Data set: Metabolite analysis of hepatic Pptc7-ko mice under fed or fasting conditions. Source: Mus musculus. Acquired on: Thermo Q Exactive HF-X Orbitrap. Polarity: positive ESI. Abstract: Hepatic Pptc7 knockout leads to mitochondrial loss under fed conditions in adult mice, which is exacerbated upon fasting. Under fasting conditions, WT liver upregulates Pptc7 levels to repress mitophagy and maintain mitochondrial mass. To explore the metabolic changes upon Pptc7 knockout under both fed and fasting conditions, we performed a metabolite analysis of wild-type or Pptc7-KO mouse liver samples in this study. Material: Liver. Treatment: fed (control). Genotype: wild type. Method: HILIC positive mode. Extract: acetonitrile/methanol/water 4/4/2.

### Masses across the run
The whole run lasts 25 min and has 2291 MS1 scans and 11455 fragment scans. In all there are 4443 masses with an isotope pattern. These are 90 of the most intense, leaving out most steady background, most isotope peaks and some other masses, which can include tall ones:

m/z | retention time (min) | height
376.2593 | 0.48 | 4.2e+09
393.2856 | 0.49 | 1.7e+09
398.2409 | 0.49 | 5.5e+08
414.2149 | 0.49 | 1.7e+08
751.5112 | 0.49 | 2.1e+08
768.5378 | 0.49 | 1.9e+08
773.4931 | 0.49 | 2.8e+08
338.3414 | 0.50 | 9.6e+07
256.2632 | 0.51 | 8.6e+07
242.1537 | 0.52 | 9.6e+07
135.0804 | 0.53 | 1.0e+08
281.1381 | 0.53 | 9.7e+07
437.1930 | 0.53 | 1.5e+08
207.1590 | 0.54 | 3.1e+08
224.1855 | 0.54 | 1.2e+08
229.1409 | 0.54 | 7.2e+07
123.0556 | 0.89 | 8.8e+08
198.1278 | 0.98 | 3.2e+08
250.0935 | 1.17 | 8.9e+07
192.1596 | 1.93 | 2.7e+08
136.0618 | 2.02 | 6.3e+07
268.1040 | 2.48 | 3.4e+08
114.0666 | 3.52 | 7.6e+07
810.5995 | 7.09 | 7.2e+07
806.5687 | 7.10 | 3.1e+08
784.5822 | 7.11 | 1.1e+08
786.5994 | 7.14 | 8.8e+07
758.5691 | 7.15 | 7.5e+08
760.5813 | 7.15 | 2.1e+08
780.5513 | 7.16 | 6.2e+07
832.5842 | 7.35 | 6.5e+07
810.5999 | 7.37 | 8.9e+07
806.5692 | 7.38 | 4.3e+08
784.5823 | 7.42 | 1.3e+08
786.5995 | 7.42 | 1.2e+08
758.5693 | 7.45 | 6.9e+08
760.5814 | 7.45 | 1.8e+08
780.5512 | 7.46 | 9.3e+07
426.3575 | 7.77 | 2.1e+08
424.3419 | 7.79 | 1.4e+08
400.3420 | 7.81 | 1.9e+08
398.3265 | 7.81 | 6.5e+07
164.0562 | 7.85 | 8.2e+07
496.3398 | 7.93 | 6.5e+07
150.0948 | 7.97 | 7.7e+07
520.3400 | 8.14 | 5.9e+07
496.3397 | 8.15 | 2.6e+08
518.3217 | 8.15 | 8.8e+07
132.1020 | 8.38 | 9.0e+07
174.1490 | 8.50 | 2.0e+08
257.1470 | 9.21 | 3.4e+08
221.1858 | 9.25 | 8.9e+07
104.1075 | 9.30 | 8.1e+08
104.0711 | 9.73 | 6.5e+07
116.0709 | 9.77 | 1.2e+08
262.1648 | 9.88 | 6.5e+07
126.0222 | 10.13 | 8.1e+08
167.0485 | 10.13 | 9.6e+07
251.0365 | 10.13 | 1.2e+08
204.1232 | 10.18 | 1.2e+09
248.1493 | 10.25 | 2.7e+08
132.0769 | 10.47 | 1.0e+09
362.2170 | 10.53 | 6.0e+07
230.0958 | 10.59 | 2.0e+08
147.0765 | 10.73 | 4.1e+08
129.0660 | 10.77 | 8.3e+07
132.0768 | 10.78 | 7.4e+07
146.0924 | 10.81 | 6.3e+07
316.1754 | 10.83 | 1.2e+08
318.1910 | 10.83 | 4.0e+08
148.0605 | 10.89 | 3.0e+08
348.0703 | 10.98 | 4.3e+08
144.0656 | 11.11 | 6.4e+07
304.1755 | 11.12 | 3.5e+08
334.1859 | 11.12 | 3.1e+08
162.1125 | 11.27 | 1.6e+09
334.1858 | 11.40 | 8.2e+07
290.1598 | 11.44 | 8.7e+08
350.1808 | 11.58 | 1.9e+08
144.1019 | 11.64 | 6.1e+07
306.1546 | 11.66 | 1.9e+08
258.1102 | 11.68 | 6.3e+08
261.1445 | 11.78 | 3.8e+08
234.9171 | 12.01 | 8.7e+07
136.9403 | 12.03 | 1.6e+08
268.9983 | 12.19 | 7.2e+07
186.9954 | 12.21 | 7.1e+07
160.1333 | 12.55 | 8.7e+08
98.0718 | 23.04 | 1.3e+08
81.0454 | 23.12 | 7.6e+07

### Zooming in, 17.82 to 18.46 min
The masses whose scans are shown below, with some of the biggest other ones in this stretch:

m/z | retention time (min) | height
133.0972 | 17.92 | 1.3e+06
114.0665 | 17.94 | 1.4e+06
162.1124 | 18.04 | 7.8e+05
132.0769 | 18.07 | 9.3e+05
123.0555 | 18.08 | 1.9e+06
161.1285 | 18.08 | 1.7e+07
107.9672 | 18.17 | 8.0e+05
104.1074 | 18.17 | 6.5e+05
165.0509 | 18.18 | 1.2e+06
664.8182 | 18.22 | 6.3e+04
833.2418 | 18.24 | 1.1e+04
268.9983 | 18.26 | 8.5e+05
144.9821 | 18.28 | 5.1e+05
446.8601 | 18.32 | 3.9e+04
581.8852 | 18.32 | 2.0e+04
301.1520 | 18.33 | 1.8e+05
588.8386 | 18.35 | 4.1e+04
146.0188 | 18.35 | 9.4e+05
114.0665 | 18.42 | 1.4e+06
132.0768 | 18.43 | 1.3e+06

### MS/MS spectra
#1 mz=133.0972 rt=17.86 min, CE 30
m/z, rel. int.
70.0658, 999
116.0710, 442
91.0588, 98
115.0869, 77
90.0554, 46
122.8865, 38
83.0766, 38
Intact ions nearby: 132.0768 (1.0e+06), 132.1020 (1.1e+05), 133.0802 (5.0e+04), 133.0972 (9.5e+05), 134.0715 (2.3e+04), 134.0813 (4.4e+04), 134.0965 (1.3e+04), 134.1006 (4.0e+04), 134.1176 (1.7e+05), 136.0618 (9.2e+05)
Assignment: Likely Ornithine, NCCCC(N)C(=O)O (C5H12N2O2, [M+H]+). Likely class: Carboxylic acids and derivatives.
Ranked candidates for C5H12N2O2 [M+H]+: Ornithine, NCCCC(N)C(=O)O: 0.82; not listed: 0.18
Peak formulas, by exact mass: 116.0710 = C5H10NO2+; 115.0869 = C5H11N2O+; 90.0554 = C3H8NO2+; 70.0658 = C4H8N+

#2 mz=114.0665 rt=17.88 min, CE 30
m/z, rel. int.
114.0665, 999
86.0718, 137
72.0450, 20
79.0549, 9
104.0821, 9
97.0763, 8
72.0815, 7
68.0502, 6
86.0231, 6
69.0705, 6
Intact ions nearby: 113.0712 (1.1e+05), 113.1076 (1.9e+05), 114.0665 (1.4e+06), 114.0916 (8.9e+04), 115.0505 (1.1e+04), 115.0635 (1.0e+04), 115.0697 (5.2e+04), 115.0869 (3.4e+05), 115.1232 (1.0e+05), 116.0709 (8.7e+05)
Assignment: Tentatively Creatinine, CN1CC(=O)NC1=N or a related isomer (C4H7N3O, [M+H]+). Likely class: Carboxylic acids and derivatives.
Ranked candidates: Creatinine, CN1CC(=O)NC1=N as [M+H]+: 0.38; Creatine, CN(CC(=O)O)C(=N)N as [M+H-H2O]+: 0.07; not listed: 0.55
Peak formulas, by exact mass: 114.0665 = precursor; 86.0718 = C3H8N3+; 72.0450 = C3H6NO+

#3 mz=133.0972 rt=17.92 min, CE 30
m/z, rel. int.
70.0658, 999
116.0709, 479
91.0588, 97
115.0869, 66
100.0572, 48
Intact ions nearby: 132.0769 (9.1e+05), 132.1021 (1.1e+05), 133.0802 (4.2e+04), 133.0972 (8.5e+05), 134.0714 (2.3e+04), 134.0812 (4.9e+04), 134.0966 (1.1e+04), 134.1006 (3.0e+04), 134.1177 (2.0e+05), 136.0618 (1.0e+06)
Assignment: Likely Ornithine, NCCCC(N)C(=O)O (C5H12N2O2, [M+H]+). Likely class: Carboxylic acids and derivatives.
Ranked candidates for C5H12N2O2 [M+H]+: Ornithine, NCCCC(N)C(=O)O: 0.83; not listed: 0.17
Peak formulas, by exact mass: 116.0709 = C5H10NO2+; 115.0869 = C5H11N2O+; 70.0658 = C4H8N+

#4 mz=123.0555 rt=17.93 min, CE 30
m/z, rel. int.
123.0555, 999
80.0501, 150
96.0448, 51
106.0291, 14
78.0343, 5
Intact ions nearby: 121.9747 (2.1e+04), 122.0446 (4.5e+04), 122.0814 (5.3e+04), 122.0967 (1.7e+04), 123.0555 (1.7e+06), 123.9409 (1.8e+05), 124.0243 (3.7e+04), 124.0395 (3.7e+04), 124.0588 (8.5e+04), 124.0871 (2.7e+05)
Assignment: Tentatively Nicotinamide, NC(=O)c1cccnc1 (C6H6N2O, [M+H]+).
Ranked candidates for C6H6N2O [M+H]+: Nicotinamide, NC(=O)c1cccnc1: 0.64; not listed: 0.36
Peak formulas, by exact mass: 123.0555 = precursor; 106.0291 = C6H4NO+; 96.0448 = C5H6NO+; 80.0501 = C5H6N+

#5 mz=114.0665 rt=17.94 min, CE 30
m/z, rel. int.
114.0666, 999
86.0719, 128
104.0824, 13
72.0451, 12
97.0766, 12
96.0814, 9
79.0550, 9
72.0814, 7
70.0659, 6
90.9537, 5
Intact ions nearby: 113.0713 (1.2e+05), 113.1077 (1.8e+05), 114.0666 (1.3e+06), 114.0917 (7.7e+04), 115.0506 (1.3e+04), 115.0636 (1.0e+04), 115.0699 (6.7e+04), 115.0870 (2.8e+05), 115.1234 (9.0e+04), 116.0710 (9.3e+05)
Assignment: Tentatively Creatinine, CN1CC(=O)NC1=N or a related isomer (C4H7N3O, [M+H]+).
Ranked candidates: Creatinine, CN1CC(=O)NC1=N as [M+H]+: 0.38; Creatine, CN(CC(=O)O)C(=N)N as [M+H-H2O]+: 0.07; not listed: 0.55
Peak formulas, by exact mass: 114.0666 = precursor; 86.0719 = C3H8N3+; 72.0451 = C3H6NO+

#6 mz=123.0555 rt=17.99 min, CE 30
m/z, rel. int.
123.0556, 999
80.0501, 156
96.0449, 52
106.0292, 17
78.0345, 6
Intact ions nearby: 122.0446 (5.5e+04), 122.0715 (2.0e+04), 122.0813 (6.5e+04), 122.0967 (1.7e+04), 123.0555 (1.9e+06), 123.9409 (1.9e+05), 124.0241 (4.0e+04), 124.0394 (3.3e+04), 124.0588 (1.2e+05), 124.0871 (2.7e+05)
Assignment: Tentatively Nicotinamide, NC(=O)c1cccnc1 (C6H6N2O, [M+H]+). Likely class: Pyridines and derivatives.
Ranked candidates for C6H6N2O [M+H]+: Nicotinamide, NC(=O)c1cccnc1: 0.64; not listed: 0.36
Peak formulas, by exact mass: 123.0556 = precursor; 106.0292 = C6H4NO+; 96.0449 = C5H6NO+; 80.0501 = C5H6N+

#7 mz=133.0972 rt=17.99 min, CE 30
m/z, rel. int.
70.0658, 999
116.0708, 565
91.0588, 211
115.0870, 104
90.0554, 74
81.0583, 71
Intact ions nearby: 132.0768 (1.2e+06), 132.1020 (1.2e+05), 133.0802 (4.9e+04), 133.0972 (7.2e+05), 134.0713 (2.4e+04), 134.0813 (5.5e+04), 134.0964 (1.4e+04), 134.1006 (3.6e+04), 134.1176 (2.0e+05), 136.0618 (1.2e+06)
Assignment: Likely Ornithine, NCCCC(N)C(=O)O (C5H12N2O2, [M+H]+). Likely class: Carboxylic acids and derivatives.
Ranked candidates for C5H12N2O2 [M+H]+: Ornithine, NCCCC(N)C(=O)O: 0.82; not listed: 0.18
Peak formulas, by exact mass: 116.0708 = C5H10NO2+; 115.0870 = C5H11N2O+; 90.0554 = C3H8NO2+; 70.0658 = C4H8N+

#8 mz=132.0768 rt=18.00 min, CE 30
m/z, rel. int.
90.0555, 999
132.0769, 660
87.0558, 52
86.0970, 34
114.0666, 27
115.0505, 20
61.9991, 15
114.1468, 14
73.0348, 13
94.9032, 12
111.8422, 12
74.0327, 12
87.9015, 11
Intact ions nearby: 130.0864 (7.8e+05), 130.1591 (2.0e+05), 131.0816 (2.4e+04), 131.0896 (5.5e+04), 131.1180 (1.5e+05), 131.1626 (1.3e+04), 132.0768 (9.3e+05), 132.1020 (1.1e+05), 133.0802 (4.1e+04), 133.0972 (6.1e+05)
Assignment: Likely Creatine, CN(CC(=O)O)C(=N)N (C4H9N3O2, [M+H]+).
Ranked candidates for C4H9N3O2 [M+H]+: Creatine, CN(CC(=O)O)C(=N)N: 0.87; not listed: 0.13
Peak formulas, by exact mass: 132.0769 = precursor; 90.0555 = C3H8NO2+; 87.0558 = C3H7N2O+

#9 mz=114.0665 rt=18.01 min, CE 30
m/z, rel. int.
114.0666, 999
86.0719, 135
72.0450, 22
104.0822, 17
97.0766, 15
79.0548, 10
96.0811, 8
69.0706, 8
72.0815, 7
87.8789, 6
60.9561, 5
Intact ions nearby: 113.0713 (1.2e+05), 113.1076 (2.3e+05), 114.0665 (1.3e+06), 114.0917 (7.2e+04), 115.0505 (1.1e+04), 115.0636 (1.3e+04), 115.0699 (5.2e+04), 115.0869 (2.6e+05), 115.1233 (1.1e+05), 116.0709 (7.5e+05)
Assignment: Tentatively Creatinine, CN1CC(=O)NC1=N or a related isomer (C4H7N3O, [M+H]+). Likely class: Carboxylic acids and derivatives.
Ranked candidates: Creatinine, CN1CC(=O)NC1=N as [M+H]+: 0.38; Creatine, CN(CC(=O)O)C(=N)N as [M+H-H2O]+: 0.07; not listed: 0.55
Peak formulas, by exact mass: 114.0666 = precursor; 86.0719 = C3H8N3+; 72.0450 = C3H6NO+

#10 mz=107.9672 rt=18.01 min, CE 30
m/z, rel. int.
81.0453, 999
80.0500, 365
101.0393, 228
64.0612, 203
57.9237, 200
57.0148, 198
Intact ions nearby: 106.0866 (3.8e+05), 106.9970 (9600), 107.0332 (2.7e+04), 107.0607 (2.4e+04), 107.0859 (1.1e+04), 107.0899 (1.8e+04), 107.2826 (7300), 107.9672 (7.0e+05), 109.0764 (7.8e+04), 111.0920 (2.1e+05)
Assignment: Unknown.

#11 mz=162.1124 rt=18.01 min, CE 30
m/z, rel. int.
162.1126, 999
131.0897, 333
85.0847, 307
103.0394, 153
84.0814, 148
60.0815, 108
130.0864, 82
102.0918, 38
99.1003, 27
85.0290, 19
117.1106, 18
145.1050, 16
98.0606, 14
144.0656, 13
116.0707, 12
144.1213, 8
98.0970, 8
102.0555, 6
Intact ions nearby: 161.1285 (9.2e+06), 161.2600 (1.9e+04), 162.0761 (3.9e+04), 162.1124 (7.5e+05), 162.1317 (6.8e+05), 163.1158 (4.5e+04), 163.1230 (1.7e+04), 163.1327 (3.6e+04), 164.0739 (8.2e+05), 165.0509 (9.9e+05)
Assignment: Ion formula probably C7H16NO3+. A better scan would help confirm this. The spectrum may be mixed.

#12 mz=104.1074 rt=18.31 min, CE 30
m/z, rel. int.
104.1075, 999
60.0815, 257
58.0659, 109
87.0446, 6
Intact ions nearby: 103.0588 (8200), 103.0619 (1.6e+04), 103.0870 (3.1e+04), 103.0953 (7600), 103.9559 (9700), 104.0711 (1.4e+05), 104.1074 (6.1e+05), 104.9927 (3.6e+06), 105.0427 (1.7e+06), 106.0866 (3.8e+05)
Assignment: Ion formula probably C5H14NO+.
Peak formulas, by exact mass: 104.1075 = precursor; 60.0815 = C3H10N+; 58.0659 = C3H8N+

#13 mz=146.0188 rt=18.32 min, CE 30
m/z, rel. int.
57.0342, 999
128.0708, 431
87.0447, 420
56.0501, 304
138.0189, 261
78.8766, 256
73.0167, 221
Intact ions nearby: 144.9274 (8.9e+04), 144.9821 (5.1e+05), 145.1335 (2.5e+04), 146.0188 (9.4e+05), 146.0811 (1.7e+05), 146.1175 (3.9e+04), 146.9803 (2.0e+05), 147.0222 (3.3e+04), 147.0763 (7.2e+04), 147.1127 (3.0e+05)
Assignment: Unknown.

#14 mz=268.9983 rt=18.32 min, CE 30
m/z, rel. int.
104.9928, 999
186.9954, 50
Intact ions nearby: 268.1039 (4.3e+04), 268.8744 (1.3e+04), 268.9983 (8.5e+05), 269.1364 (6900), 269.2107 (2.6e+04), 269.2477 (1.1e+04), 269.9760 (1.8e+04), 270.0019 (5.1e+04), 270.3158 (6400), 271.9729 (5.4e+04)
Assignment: Likely salt cluster ion: C6H9O6Na4+.

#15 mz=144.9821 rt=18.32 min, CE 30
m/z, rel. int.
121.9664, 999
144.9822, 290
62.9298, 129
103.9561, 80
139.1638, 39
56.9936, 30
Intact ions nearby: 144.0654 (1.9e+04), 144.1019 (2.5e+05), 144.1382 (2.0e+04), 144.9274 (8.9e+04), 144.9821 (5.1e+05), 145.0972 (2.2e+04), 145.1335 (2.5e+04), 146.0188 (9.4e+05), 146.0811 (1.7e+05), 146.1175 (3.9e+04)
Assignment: Likely inorganic or metal-containing ion.

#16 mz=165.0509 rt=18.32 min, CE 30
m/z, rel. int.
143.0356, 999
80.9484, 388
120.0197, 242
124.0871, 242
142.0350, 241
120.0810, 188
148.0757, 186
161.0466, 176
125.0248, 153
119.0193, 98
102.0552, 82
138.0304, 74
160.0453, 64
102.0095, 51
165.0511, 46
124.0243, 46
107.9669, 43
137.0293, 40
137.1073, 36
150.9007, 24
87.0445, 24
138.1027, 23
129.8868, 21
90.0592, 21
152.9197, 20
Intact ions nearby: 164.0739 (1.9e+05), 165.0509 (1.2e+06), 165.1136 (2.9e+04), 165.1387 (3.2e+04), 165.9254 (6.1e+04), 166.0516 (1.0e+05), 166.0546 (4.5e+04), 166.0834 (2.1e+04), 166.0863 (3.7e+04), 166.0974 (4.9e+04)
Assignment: Likely magnesium adduct ion: MgC6H9N2O2+. A better scan would help confirm this.

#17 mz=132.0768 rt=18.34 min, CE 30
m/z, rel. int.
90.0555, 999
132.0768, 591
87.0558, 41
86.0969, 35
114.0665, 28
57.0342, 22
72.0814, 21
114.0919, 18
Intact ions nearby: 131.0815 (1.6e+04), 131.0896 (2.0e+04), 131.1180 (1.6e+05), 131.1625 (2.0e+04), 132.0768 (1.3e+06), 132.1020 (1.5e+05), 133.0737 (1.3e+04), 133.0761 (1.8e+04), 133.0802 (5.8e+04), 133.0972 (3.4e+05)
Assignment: Likely Creatine, CN(CC(=O)O)C(=N)N (C4H9N3O2, [M+H]+). Likely class: Carboxylic acids and derivatives.
Ranked candidates for C4H9N3O2 [M+H]+: Creatine, CN(CC(=O)O)C(=N)N: 0.87; not listed: 0.13
Peak formulas, by exact mass: 132.0768 = precursor; 90.0555 = C3H8NO2+; 87.0558 = C3H7N2O+

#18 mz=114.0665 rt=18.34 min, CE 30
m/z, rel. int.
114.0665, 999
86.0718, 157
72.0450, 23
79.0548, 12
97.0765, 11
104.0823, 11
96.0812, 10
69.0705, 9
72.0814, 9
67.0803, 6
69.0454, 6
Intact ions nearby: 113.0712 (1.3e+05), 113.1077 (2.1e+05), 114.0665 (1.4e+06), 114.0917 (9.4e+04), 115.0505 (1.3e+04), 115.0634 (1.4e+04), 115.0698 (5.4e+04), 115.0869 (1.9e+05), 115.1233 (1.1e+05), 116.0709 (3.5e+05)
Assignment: Tentatively Creatinine, CN1CC(=O)NC1=N or a related isomer (C4H7N3O, [M+H]+).
Ranked candidates: Creatinine, CN1CC(=O)NC1=N as [M+H]+: 0.38; Creatine, CN(CC(=O)O)C(=N)N as [M+H-H2O]+: 0.07; not listed: 0.55
Peak formulas, by exact mass: 114.0665 = precursor; 86.0718 = C3H8N3+; 72.0450 = C3H6NO+

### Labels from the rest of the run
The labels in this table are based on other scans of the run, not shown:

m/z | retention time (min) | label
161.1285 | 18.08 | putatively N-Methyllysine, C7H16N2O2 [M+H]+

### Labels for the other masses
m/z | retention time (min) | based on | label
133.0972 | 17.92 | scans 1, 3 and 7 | likely Ornithine, C5H12N2O2 [M+H]+
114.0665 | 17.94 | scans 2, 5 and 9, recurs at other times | tentatively Creatinine or an isomer, C4H7N3O [M+H]+ (perhaps background, or a peak's tail)
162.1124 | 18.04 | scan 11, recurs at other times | tentatively C7H16NO3+ (the spectrum may be mixed) (perhaps background, or a peak's tail)
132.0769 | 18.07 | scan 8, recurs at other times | likely Creatine, C4H9N3O2 [M+H]+ (perhaps background, or a peak's tail)
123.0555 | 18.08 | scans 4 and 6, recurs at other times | tentatively Nicotinamide, C6H6N2O [M+H]+ (perhaps background, or a peak's tail)
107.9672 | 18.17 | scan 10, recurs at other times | unlabelled (perhaps background, or a peak's tail)
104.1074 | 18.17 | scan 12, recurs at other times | tentatively C5H14NO+ (perhaps background, or a peak's tail)
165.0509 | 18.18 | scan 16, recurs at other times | probably a magnesium adduct ion (perhaps background, or a peak's tail)
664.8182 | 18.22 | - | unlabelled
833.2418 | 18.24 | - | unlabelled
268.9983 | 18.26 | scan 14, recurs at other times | probably a salt cluster ion (perhaps background, or a peak's tail)
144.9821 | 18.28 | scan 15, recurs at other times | probably an inorganic or metal-containing ion (perhaps background, or a peak's tail)
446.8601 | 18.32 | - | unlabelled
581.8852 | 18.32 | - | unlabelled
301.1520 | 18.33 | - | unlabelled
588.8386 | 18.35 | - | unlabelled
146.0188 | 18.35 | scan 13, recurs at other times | unlabelled (perhaps background, or a peak's tail)
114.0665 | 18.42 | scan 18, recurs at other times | tentatively Creatinine or an isomer, C4H7N3O [M+H]+ (perhaps background, or a peak's tail)
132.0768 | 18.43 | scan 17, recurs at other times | likely Creatine, C4H9N3O2 [M+H]+ (perhaps background, or a peak's tail)